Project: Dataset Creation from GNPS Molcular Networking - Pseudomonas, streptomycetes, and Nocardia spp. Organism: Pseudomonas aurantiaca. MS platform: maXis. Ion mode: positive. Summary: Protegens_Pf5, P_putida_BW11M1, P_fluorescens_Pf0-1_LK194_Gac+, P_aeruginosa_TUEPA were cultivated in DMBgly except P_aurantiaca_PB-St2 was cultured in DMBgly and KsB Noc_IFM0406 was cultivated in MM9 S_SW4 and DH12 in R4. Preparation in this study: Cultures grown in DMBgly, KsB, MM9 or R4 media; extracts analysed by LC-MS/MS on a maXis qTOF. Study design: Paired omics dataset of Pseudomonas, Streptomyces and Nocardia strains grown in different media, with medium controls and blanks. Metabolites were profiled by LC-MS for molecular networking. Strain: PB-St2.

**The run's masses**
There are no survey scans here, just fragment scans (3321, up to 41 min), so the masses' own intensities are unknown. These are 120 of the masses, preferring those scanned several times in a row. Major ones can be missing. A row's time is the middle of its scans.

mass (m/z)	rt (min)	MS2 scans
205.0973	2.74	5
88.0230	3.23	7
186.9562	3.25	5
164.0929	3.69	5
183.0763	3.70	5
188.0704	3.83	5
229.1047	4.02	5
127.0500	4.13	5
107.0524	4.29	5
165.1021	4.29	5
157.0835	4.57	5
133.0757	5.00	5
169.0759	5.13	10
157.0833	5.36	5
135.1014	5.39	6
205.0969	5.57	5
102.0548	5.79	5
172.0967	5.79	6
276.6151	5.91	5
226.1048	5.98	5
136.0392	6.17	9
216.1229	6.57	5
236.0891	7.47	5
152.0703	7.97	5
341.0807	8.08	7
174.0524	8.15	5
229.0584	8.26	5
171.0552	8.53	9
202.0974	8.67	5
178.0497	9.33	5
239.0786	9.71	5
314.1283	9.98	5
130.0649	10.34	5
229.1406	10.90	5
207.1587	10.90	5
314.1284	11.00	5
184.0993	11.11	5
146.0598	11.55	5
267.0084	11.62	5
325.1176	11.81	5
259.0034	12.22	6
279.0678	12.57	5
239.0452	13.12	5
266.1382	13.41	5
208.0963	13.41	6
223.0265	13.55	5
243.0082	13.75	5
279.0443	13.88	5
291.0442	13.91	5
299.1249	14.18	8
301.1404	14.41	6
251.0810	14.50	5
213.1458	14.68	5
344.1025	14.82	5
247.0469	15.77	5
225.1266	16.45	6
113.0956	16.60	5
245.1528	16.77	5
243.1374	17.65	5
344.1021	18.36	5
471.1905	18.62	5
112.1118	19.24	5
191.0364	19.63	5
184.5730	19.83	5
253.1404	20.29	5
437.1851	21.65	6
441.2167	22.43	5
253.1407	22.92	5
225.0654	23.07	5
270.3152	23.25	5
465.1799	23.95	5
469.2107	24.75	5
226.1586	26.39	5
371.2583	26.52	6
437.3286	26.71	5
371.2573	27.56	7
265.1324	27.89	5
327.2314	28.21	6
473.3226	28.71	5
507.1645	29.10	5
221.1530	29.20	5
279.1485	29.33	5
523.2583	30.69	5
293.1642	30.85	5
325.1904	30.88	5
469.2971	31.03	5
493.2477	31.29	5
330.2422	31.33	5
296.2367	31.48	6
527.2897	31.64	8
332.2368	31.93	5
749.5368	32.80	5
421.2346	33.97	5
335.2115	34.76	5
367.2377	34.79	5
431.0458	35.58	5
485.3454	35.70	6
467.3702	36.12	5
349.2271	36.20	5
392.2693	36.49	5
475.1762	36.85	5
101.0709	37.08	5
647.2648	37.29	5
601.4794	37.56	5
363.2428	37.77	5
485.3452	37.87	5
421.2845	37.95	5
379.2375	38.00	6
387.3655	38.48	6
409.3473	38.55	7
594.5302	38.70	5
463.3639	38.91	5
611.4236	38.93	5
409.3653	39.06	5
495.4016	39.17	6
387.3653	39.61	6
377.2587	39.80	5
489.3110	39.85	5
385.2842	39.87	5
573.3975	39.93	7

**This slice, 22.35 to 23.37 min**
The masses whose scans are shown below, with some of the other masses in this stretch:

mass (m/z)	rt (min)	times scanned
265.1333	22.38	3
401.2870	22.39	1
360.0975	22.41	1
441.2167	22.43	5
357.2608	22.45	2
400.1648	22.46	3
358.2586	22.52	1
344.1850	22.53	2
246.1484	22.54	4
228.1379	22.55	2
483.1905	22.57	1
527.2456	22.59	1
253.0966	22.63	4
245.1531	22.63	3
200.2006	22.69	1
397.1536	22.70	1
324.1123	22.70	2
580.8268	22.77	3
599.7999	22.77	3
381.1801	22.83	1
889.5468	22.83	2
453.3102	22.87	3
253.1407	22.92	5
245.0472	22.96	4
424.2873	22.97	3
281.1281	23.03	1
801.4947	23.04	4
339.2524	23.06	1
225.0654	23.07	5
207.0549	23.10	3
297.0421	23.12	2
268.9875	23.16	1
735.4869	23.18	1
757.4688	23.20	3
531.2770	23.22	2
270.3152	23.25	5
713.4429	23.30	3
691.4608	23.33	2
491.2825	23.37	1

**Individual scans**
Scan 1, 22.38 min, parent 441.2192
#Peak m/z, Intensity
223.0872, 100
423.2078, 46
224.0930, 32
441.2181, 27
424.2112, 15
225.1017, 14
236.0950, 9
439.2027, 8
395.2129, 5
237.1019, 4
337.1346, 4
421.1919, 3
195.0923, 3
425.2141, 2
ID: Likely formula C28H28N2O3 ([M+H]+, ion C28H29N2O3+). (p = 0.77).
Fragment ions:
  223.0872 C14H11N2O+
  225.1017 C14H13N2O+
  237.1019 C15H13N2O+
  395.2129 C27H27N2O+ (loss of CH2O2)
  423.2078 C28H27N2O2+ (loss of H2O)
  441.2181 C28H29N2O3+ precursor

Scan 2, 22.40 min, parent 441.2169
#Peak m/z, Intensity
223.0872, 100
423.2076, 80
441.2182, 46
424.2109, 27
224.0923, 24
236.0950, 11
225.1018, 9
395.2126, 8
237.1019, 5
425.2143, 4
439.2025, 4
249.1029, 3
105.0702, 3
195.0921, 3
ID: Likely formula C28H28N2O3 ([M+H]+, ion C28H29N2O3+). (p = 0.77).
Fragment ions:
  223.0872 C14H11N2O+
  225.1018 C14H13N2O+
  236.0950 C15H12N2O+•
  237.1019 C15H13N2O+
  395.2126 C27H27N2O+ (loss of CH2O2)
  423.2076 C28H27N2O2+ (loss of H2O)
  441.2182 C28H29N2O3+ precursor

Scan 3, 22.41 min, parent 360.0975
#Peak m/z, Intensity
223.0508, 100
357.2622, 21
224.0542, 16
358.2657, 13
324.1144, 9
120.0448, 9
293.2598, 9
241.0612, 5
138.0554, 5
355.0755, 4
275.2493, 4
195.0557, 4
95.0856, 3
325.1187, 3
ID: Formula candidates: C20H14N3O4+, score 0.26.

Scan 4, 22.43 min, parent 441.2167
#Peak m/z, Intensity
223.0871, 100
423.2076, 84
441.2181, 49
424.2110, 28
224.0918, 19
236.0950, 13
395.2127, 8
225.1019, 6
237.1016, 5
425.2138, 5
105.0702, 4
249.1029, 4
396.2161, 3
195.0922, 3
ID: Likely formula C28H28N2O3 ([M+H]+, ion C28H29N2O3+). (p = 0.77).
Fragment ions:
  223.0871 C14H11N2O+
  225.1019 C14H13N2O+
  236.0950 C15H12N2O+•
  237.1016 C15H13N2O+
  395.2127 C27H27N2O+ (loss of CH2O2)
  423.2076 C28H27N2O2+ (loss of H2O)
  441.2181 C28H29N2O3+ precursor

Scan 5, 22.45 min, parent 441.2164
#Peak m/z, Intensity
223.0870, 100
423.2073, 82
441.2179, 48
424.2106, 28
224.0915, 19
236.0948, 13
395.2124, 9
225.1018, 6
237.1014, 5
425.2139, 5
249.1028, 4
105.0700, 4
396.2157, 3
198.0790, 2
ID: Likely formula C28H28N2O3 ([M+H]+, ion C28H29N2O3+). (p = 0.77).
Fragment ions:
  223.0870 C14H11N2O+
  225.1018 C14H13N2O+
  236.0948 C15H12N2O+•
  237.1014 C15H13N2O+
  249.1028 C16H13N2O+
  395.2124 C27H27N2O+ (loss of CH2O2)
  423.2073 C28H27N2O2+ (loss of H2O)
  441.2179 C28H29N2O3+ precursor

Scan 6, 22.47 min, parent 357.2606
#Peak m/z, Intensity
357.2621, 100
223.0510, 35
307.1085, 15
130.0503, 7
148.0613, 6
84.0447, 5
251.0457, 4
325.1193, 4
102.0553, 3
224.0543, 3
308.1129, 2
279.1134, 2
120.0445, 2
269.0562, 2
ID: Fragments with one fitting formula: 130.0503 C5H8NO3+, 102.0553 C4H8NO2+, 84.0447 C4H6NO+.

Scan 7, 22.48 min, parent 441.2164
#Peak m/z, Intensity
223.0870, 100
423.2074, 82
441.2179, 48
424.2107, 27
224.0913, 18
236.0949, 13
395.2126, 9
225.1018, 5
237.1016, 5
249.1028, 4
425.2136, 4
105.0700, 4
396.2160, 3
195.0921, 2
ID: Likely formula C28H28N2O3 ([M+H]+, ion C28H29N2O3+). (p = 0.77).
Fragment ions:
  105.0700 C8H9+
  223.0870 C14H11N2O+
  225.1018 C14H13N2O+
  236.0949 C15H12N2O+•
  237.1016 C15H13N2O+
  249.1028 C16H13N2O+
  395.2126 C27H27N2O+ (loss of CH2O2)
  423.2074 C28H27N2O2+ (loss of H2O)
  441.2179 C28H29N2O3+ precursor

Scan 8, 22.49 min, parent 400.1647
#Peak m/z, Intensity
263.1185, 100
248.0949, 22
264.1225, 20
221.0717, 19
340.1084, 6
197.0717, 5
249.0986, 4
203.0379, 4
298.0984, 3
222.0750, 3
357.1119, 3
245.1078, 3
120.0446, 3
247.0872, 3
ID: Likely formula C24H21N3O3 ([M+H]+, ion C24H22N3O3+). (p = 0.97).
Fragment ions:
  197.0717 C12H9N2O+
  221.0717 C14H9N2O+
  248.0949 C16H12N2O+•
  263.1185 C17H15N2O+
  340.1084 C21H14N3O2+ (loss of C3H8O)

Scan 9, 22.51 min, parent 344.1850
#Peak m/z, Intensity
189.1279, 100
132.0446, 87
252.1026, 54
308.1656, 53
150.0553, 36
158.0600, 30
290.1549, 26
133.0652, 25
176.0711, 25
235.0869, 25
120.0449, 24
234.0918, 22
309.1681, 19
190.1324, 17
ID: The ion is C20H26NO4+. (p = 1.00). Likely class: Benzene and substituted derivatives.
Fragment ions:
  120.0449 C7H6NO+
  132.0446 C8H6NO+
  133.0652 C9H9O+
  150.0553 C8H8NO2+
  158.0600 C10H8NO+
  176.0711 C10H10NO2+
  189.1279 C13H17O+
  290.1549 C20H20NO+ (loss of 3 H2O)
  308.1656 C20H22NO2+ (loss of 2 H2O)

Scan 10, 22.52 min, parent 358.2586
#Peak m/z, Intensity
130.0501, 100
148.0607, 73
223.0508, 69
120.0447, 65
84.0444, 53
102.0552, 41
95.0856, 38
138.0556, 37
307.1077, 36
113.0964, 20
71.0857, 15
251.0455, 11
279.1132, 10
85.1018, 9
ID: [M+H]+ of C19H35NO5; a weak lead is 2-(tetradecanoylamino)pentanedioic acid, CCCCCCCCCCCCCC(=O)NC(CCC(=O)O)C(=O)O or something close to it. (p = 0.58). Likely class: Carboxylic acids and derivatives.
Candidates for C19H35NO5 [M+H]+, with the chance of each:
  0.43 2-(tetradecanoylamino)pentanedioic acid, CCCCCCCCCCCCCC(=O)NC(CCC(=O)O)C(=O)O
  0.57 something else
Fragment ions:
  71.0857 C5H11+
  84.0444 C4H6NO+
  85.1018 C6H13+
  95.0856 C7H11+
  102.0552 C4H8NO2+
  113.0964 C7H13O+
  120.0447 C7H6NO+
  130.0501 C5H8NO3+
  138.0556 C7H8NO2+
  148.0607 C5H10NO4+

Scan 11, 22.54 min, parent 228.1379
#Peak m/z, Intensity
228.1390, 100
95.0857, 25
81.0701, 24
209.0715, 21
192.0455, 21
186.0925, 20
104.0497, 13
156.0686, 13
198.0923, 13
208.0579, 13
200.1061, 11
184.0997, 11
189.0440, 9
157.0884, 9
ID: The ion is C15H18NO+. Another ion of the same compound would help confirm this. (p = 0.93).
Fragment ions:
  81.0701 C6H9+
  95.0857 C7H11+
  104.0497 C7H6N+
  157.0884 C11H11N+•
  186.0925 C12H12NO+ (loss of C3H6)
  198.0923 C13H12NO+ (loss of C2H6)
  200.1061 C13H14NO+ (loss of C2H4)
  228.1390 C15H18NO+ precursor

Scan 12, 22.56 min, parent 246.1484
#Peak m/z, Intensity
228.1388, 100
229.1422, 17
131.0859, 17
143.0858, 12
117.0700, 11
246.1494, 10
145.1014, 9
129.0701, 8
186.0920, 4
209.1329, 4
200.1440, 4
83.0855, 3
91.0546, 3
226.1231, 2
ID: Likely formula C15H19NO2 ([M+H]+, ion C15H20NO2+). (p = 0.84).
Fragment ions:
  117.0700 C9H9+
  129.0701 C10H9+
  131.0859 C10H11+
  143.0858 C11H11+
  145.1014 C11H13+
  186.0920 C12H12NO+ (loss of C3H8O)
  200.1440 C14H18N+ (loss of CH2O2)
  228.1388 C15H18NO+ (loss of H2O)
  246.1494 C15H20NO2+ precursor

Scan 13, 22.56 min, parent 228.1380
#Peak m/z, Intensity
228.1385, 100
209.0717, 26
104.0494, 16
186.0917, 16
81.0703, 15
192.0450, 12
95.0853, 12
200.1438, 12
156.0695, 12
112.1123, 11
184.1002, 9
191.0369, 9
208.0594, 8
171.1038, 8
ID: The ion is C15H18NO+. Another ion of the same compound would help confirm this. (p = 0.94).
Fragment ions:
  81.0703 C6H9+
  95.0853 C7H11+
  104.0494 C7H6N+
  112.1123 C7H14N+
  171.1038 C12H13N+•
  186.0917 C12H12NO+ (loss of C3H6)
  200.1438 C14H18N+ (loss of CO)
  228.1385 C15H18NO+ precursor

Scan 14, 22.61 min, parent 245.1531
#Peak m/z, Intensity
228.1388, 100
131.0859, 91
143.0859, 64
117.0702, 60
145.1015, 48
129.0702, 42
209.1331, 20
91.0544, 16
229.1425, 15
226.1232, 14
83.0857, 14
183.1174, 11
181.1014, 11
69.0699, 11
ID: The ion is C16H21O2+. (p = 1.00).
Fragment ions:
  69.0699 C5H9+
  83.0857 C6H11+
  91.0544 C7H7+
  117.0702 C9H9+
  129.0702 C10H9+
  131.0859 C10H11+
  143.0859 C11H11+
  145.1015 C11H13+
  181.1014 C14H13+
  183.1174 C14H15+ (loss of C2H6O2)
  209.1331 C16H17+ (loss of 2 H2O)

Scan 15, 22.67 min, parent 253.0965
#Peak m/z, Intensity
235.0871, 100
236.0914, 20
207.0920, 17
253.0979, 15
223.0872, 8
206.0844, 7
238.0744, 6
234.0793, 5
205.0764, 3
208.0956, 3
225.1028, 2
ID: Likely formula C15H12N2O2 ([M+H]+, ion C15H13N2O2+). (p = 0.92).
Fragment ions:
  207.0920 C14H11N2+ (loss of CH2O2)
  223.0872 C14H11N2O+ (loss of CH2O)
  235.0871 C15H11N2O+ (loss of H2O)
  253.0979 C15H13N2O2+ precursor

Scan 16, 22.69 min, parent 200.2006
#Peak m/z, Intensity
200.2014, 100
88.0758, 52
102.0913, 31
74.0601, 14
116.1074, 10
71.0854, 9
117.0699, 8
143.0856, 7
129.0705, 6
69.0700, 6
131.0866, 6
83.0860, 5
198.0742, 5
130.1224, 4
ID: Likely Dodecanamide, CCCCCCCCCCCC(N)=O or a close isomer (C12H25NO, [M+H]+). (p = 0.73). Likely class: Fatty Acyls.
Fragment ions:
  69.0700 C5H9+
  71.0854 C5H11+
  74.0601 C3H8NO+
  83.0860 C6H11+
  88.0758 C4H10NO+
  102.0913 C5H12NO+ (loss of C7H14)
  116.1074 C6H14NO+ (loss of C6H12)
  130.1224 C7H16NO+ (loss of C5H10)
  200.2014 C12H26NO+ precursor

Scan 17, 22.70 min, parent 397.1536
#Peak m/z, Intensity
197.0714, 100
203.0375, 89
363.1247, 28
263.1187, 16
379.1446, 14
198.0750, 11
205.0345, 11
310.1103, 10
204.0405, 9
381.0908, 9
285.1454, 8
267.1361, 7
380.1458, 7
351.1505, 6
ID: Formula candidates: C17H25N4O5S+, score 0.24. Precursor loses H2O to 379.1446.

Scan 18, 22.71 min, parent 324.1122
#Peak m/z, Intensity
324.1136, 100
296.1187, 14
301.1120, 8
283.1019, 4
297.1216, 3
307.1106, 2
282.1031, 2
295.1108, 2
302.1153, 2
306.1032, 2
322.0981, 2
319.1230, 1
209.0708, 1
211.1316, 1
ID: Likely formula C21H13N3O ([M+H]+, ion C21H14N3O+). (p = 0.84).
Fragment ions:
  209.0708 C13H9N2O+
  282.1031 C19H12N3+ (loss of C2H2O)
  295.1108 C20H13N3+•
  296.1187 C20H14N3+ (loss of CO)
  306.1032 C21H12N3+ (loss of H2O)
  307.1106 C21H13N3+•
  324.1136 C21H14N3O+ precursor

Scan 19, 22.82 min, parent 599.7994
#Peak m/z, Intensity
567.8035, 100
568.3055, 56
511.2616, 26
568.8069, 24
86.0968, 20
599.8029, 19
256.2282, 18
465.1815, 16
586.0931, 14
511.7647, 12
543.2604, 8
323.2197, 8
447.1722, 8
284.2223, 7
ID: Fragments with one fitting formula: 86.0968 C5H12N+.

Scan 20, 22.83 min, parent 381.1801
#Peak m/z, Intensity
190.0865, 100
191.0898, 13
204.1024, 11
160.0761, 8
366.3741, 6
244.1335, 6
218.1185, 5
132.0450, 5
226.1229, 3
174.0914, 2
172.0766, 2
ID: Likely formula C22H24N2O4 ([M+H]+, ion C22H25N2O4+). (p = 0.84).
Fragment ions:
  132.0450 C8H6NO+
  160.0761 C10H10NO+
  190.0865 C11H12NO2+
  204.1024 C12H14NO2+
  218.1185 C13H16NO2+
  244.1335 C15H18NO2+

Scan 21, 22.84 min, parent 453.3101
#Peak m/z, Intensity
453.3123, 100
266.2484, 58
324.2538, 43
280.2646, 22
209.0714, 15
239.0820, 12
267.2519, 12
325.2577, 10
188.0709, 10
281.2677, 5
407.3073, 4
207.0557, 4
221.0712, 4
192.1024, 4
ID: Formula candidates: C28H41N2O3+, score 0.73. The first would be C28H40N2O3 as [M+H]+. Under C28H41N2O3+: peaks explained: 407.3073 C27H39N2O+, 324.2538 C19H34NO3+, 280.2646 C18H34NO+, 266.2484 C17H32NO+, 239.0820 C14H11N2O2+, 221.0712 C14H9N2O+, 209.0714 C13H9N2O+, 207.0557 C13H7N2O+, 192.1024 C11H14NO2+, 188.0709 C11H10NO2+.

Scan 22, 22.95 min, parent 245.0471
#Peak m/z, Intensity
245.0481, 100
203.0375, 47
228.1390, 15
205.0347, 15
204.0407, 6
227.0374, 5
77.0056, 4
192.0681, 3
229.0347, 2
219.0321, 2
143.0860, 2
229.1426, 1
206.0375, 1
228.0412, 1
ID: Likely formula C13H9ClN2O ([M+H]+, ion C13H10ClN2O+). (p = 1.00).
Candidates for C13H9ClN2O [M+H]+, with the chance of each:
  0.05 CC(=O)c1nccc2c1[nH]c1ccc(Cl)cc12 (in silico)
  0.04 1-(7-chloro-9H-pyrido[3,4-b]indol-1-yl)ethanone, CC(=O)c1nccc2c1[nH]c1cc(Cl)ccc12
  0.03 CC(=O)c1nccc2c1[nH]c1c(Cl)cccc12 (in silico)
  0.88 something else
Fragment ions:
  203.0375 C11H8ClN2+ (loss of C2H2O)
  227.0374 C13H8ClN2+ (loss of H2O)
  245.0481 C13H10ClN2O+ precursor

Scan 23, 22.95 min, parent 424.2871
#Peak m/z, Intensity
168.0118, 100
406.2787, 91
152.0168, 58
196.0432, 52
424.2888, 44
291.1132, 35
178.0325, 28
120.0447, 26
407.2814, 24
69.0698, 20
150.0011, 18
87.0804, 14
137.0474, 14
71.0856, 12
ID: Formula candidates: C24H42NO3S+, score 0.88. The first would be C24H41NO3S as [M+H]+. Under C24H42NO3S+: fragment formulas: 406.2787 C24H40NO2S+, 196.0432 C9H10NO2S+, 178.0325 C9H8NOS+, 168.0118 C7H6NO2S+, 152.0168 C7H6NOS+, 150.0011 C7H4NOS+, 120.0447 C7H6NO+, 87.0804 C5H11O+, 71.0856 C5H11+, 69.0698 C5H9+. Precursor loses H2O to 406.2787.

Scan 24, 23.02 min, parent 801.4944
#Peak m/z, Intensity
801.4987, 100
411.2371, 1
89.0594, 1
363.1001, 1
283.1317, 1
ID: Ion formula probably C42H73O14+. (p = 0.60).
Fragment ions:
  89.0594 C4H9O2+
  283.1317 C18H19O3+
  363.1001 C25H15O3+
  411.2371 C22H35O7+
  801.4987 C42H73O14+ precursor

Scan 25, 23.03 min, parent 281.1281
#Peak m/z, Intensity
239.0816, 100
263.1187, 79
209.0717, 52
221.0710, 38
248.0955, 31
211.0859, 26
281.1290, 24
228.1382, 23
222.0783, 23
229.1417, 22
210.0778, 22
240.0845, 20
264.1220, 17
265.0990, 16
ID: Likely formula C17H16N2O2 ([M+H]+, ion C17H17N2O2+). (p = 0.84).
Candidates for C17H16N2O2 [M+H]+, with the chance of each:
  0.07 CC1(C)Oc2c(c3nccnc3c3ccccc23)CC1O
  0.05 4-(3-methylbut-2-en-1-yl)phenazine-1,6-diol, CC(C)=CCc1ccc(O)c2nc3cccc(O)c3nc12
  0.88 something else
Fragment ions:
  209.0717 C13H9N2O+ (loss of C4H8O)
  211.0859 C13H11N2O+ (loss of C4H6O)
  221.0710 C14H9N2O+ (loss of C3H8O)
  222.0783 C14H10N2O+•
  239.0816 C14H11N2O2+ (loss of C3H6)
  248.0955 C16H12N2O+•
  263.1187 C17H15N2O+ (loss of H2O)
  265.0990 C16H13N2O2+ (loss of CH4)
  281.1290 C17H17N2O2+ precursor

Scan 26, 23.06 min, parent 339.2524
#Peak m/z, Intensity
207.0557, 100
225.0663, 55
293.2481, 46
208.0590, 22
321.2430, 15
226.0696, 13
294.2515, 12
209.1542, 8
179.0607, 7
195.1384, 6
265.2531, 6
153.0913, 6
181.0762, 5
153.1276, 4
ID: Likely formula C20H34O4 ([M+H]+, ion C20H35O4+). Much of the strong signal is not assigned to this ion.

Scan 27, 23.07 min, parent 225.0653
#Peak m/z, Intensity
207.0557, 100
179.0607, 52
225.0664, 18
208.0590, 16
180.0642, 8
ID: The ion is C13H9N2O2+. (p = 1.00). Likely class: Diazanaphthalenes.
Fragment ions:
  179.0607 C12H7N2+ (loss of CH2O2)
  207.0557 C13H7N2O+ (loss of H2O)
  225.0664 C13H9N2O2+ precursor

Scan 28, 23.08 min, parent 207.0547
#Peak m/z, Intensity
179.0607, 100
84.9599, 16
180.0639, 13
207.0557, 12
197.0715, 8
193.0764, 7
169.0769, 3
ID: The ion is C13H7N2O+. (p = 1.00).
Fragment ions:
  179.0607 C12H7N2+ (loss of CO)
  207.0557 C13H7N2O+ precursor

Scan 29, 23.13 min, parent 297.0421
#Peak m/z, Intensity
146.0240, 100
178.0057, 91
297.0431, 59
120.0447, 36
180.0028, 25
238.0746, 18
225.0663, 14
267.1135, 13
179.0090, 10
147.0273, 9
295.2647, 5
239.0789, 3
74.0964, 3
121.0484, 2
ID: Likely formula C16H9ClN2O2 ([M+H]+, ion C16H10ClN2O2+). (p = 0.84).
Candidates, with the chance of each:
  0.08 O=c1oc(-c2c[nH]c3ccc(Cl)cc23)nc2ccccc12 as [M+H]+ (in silico)
  0.06 2-[(5-chloro-1H-indole-2-carbonyl)amino]benzoic acid, O=C(Nc1ccccc1C(=O)O)c1cc2cc(Cl)ccc2[nH]1 as [M+H-H2O]+
  0.05 2-[(7-chloro-1H-indole-2-carbonyl)amino]benzoic acid, O=C(Nc1ccccc1C(=O)O)c1cc2cccc(Cl)c2[nH]1 as [M+H-H2O]+
  0.03 2-(5-chloro-1H-indol-2-yl)-3,1-benzoxazin-4-one, O=c1oc(-c2cc3cc(Cl)ccc3[nH]2)nc2ccccc12 as [M+H]+
  0.78 something else
Fragment ions:
  120.0447 C7H6NO+
  178.0057 C9H5ClNO+
  225.0663 C13H9N2O2+ (loss of C3HCl)
  238.0746 C14H10N2O2+•
  297.0431 C16H10ClN2O2+ precursor

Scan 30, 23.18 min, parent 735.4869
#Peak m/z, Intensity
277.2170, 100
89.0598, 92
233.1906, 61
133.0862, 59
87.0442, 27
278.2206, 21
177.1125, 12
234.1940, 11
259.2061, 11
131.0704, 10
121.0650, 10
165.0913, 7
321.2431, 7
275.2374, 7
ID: [M+H]+ of C38H70O13; a weak lead is CCCCCCCCc1ccc(OCCOCCOCCOCCOCCOCCOCCOCCOCCOCCOCCOCCO)cc1 or something close to it. (p = 0.51).
Fragment ions:
  87.0442 C4H7O2+
  89.0598 C4H9O2+
  121.0650 C8H9O+
  131.0704 C6H11O3+
  133.0862 C6H13O3+
  165.0913 C10H13O2+
  177.1125 C8H17O4+
  233.1906 C16H25O+
  259.2061 C18H27O+
  275.2374 C19H31O+
  277.2170 C18H29O2+
  321.2431 C20H33O3+

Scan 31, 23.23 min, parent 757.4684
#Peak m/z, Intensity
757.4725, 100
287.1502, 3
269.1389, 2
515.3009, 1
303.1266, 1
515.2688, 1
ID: Appears at about the same time as scan 30, and the two masses fit one molecule, C38H70O13, as [M+H]+ there and [M+Na]+ here. So this ion is probably C38H70NaO13+.
Fragment ions:
  269.1389 C14H21O5+
  287.1502 C14H23O6+
  515.2688 C22H43O13+
  757.4725 C38H70NaO13+ precursor

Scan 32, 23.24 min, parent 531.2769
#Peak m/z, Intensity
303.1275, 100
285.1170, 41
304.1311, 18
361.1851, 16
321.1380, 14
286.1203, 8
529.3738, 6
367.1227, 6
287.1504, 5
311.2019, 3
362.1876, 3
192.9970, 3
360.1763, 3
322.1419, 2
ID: Formula candidates: C30H43O6S+, score 0.20.

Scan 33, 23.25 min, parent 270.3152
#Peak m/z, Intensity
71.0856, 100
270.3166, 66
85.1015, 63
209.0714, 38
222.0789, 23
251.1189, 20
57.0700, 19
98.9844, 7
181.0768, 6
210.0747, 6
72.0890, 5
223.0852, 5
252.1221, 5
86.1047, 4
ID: The ion is C18H40N+. (p = 1.00). Likely class: Organonitrogen compounds.
Fragment ions:
  57.0700 C4H9+
  71.0856 C5H11+
  85.1015 C6H13+
  270.3166 C18H40N+ precursor

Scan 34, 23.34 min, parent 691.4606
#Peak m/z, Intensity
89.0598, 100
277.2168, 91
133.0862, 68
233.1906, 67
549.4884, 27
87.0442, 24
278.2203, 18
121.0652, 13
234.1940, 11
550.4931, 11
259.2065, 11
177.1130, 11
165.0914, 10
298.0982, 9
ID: Likely formula C36H66O12 ([M+H]+, ion C36H67O12+). (p = 0.89).
Fragment ions:
  87.0442 C4H7O2+
  89.0598 C4H9O2+
  121.0652 C8H9O+
  133.0862 C6H13O3+
  165.0914 C10H13O2+
  177.1130 C8H17O4+
  233.1906 C16H25O+
  259.2065 C18H27O+
  277.2168 C18H29O2+

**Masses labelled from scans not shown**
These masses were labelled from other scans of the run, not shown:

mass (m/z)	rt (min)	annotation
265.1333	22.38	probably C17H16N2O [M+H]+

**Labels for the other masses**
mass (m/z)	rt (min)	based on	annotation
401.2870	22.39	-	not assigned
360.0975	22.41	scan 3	not assigned
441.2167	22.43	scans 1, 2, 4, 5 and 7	probably C28H28N2O3 [M+H]+
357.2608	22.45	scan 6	not assigned
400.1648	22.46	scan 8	probably C24H21N3O3 [M+H]+
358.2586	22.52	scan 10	tentatively 2-(tetradecanoylamino)pentanedioic acid or an isomer, C19H35NO5 [M+H]+
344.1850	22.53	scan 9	C20H26NO4+
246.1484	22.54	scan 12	probably C15H19NO2 [M+H]+
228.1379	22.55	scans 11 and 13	probably C15H18NO+
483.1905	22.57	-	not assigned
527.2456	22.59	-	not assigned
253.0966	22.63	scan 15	probably C15H12N2O2 [M+H]+
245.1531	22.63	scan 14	C16H21O2+
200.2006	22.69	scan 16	likely Dodecanamide or an isomer, C12H25NO [M+H]+, usually a lab contaminant
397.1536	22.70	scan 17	not assigned
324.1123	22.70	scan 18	probably C21H13N3O [M+H]+
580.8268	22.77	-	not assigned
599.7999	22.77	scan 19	not assigned
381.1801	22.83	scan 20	probably C22H24N2O4 [M+H]+
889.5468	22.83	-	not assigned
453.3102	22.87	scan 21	not assigned
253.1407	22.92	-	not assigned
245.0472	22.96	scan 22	probably C13H9ClN2O [M+H]+
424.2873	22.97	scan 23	not assigned
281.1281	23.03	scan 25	probably C17H16N2O2 [M+H]+
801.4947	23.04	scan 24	tentatively C42H73O14+
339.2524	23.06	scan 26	probably C20H34O4 [M+H]+ (the spectrum may be mixed)
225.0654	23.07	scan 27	C13H9N2O2+
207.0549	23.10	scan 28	C13H7N2O+
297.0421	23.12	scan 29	probably C16H9ClN2O2 [M+H]+
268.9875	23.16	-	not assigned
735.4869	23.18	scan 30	tentatively CCCCCCCCc1ccc(OCCOCCOCCOCCOCCOCCOCCOCCOCCOCCOCCOCCO)cc1 or an isomer, C38H70O13 [M+H]+, usually a lab contaminant
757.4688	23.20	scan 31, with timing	probably [M+Na]+ of the molecule that gives 735.4869 (C38H70O13), usually a lab contaminant
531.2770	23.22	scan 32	not assigned
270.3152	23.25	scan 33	C18H40N+
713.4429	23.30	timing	probably [M+Na]+ of the molecule that gives 691.4608 (C36H66O12)
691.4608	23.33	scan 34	probably C36H66O12 [M+H]+
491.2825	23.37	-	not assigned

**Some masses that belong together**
- At 23.18 min, 2 masses probably come from one molecule, tentatively CCCCCCCCc1ccc(OCCOCCOCCOCCOCCOCCOCCOCCOCCOCCOCCOCCO)cc1 or an isomer (C38H70O13), usually a lab contaminant: 735.4869 [M+H]+ and 757.4688 [M+Na]+.
- At 23.33 min, 2 masses probably come from one molecule, C36H66O12: 691.4608 [M+H]+ and 713.4429 [M+Na]+.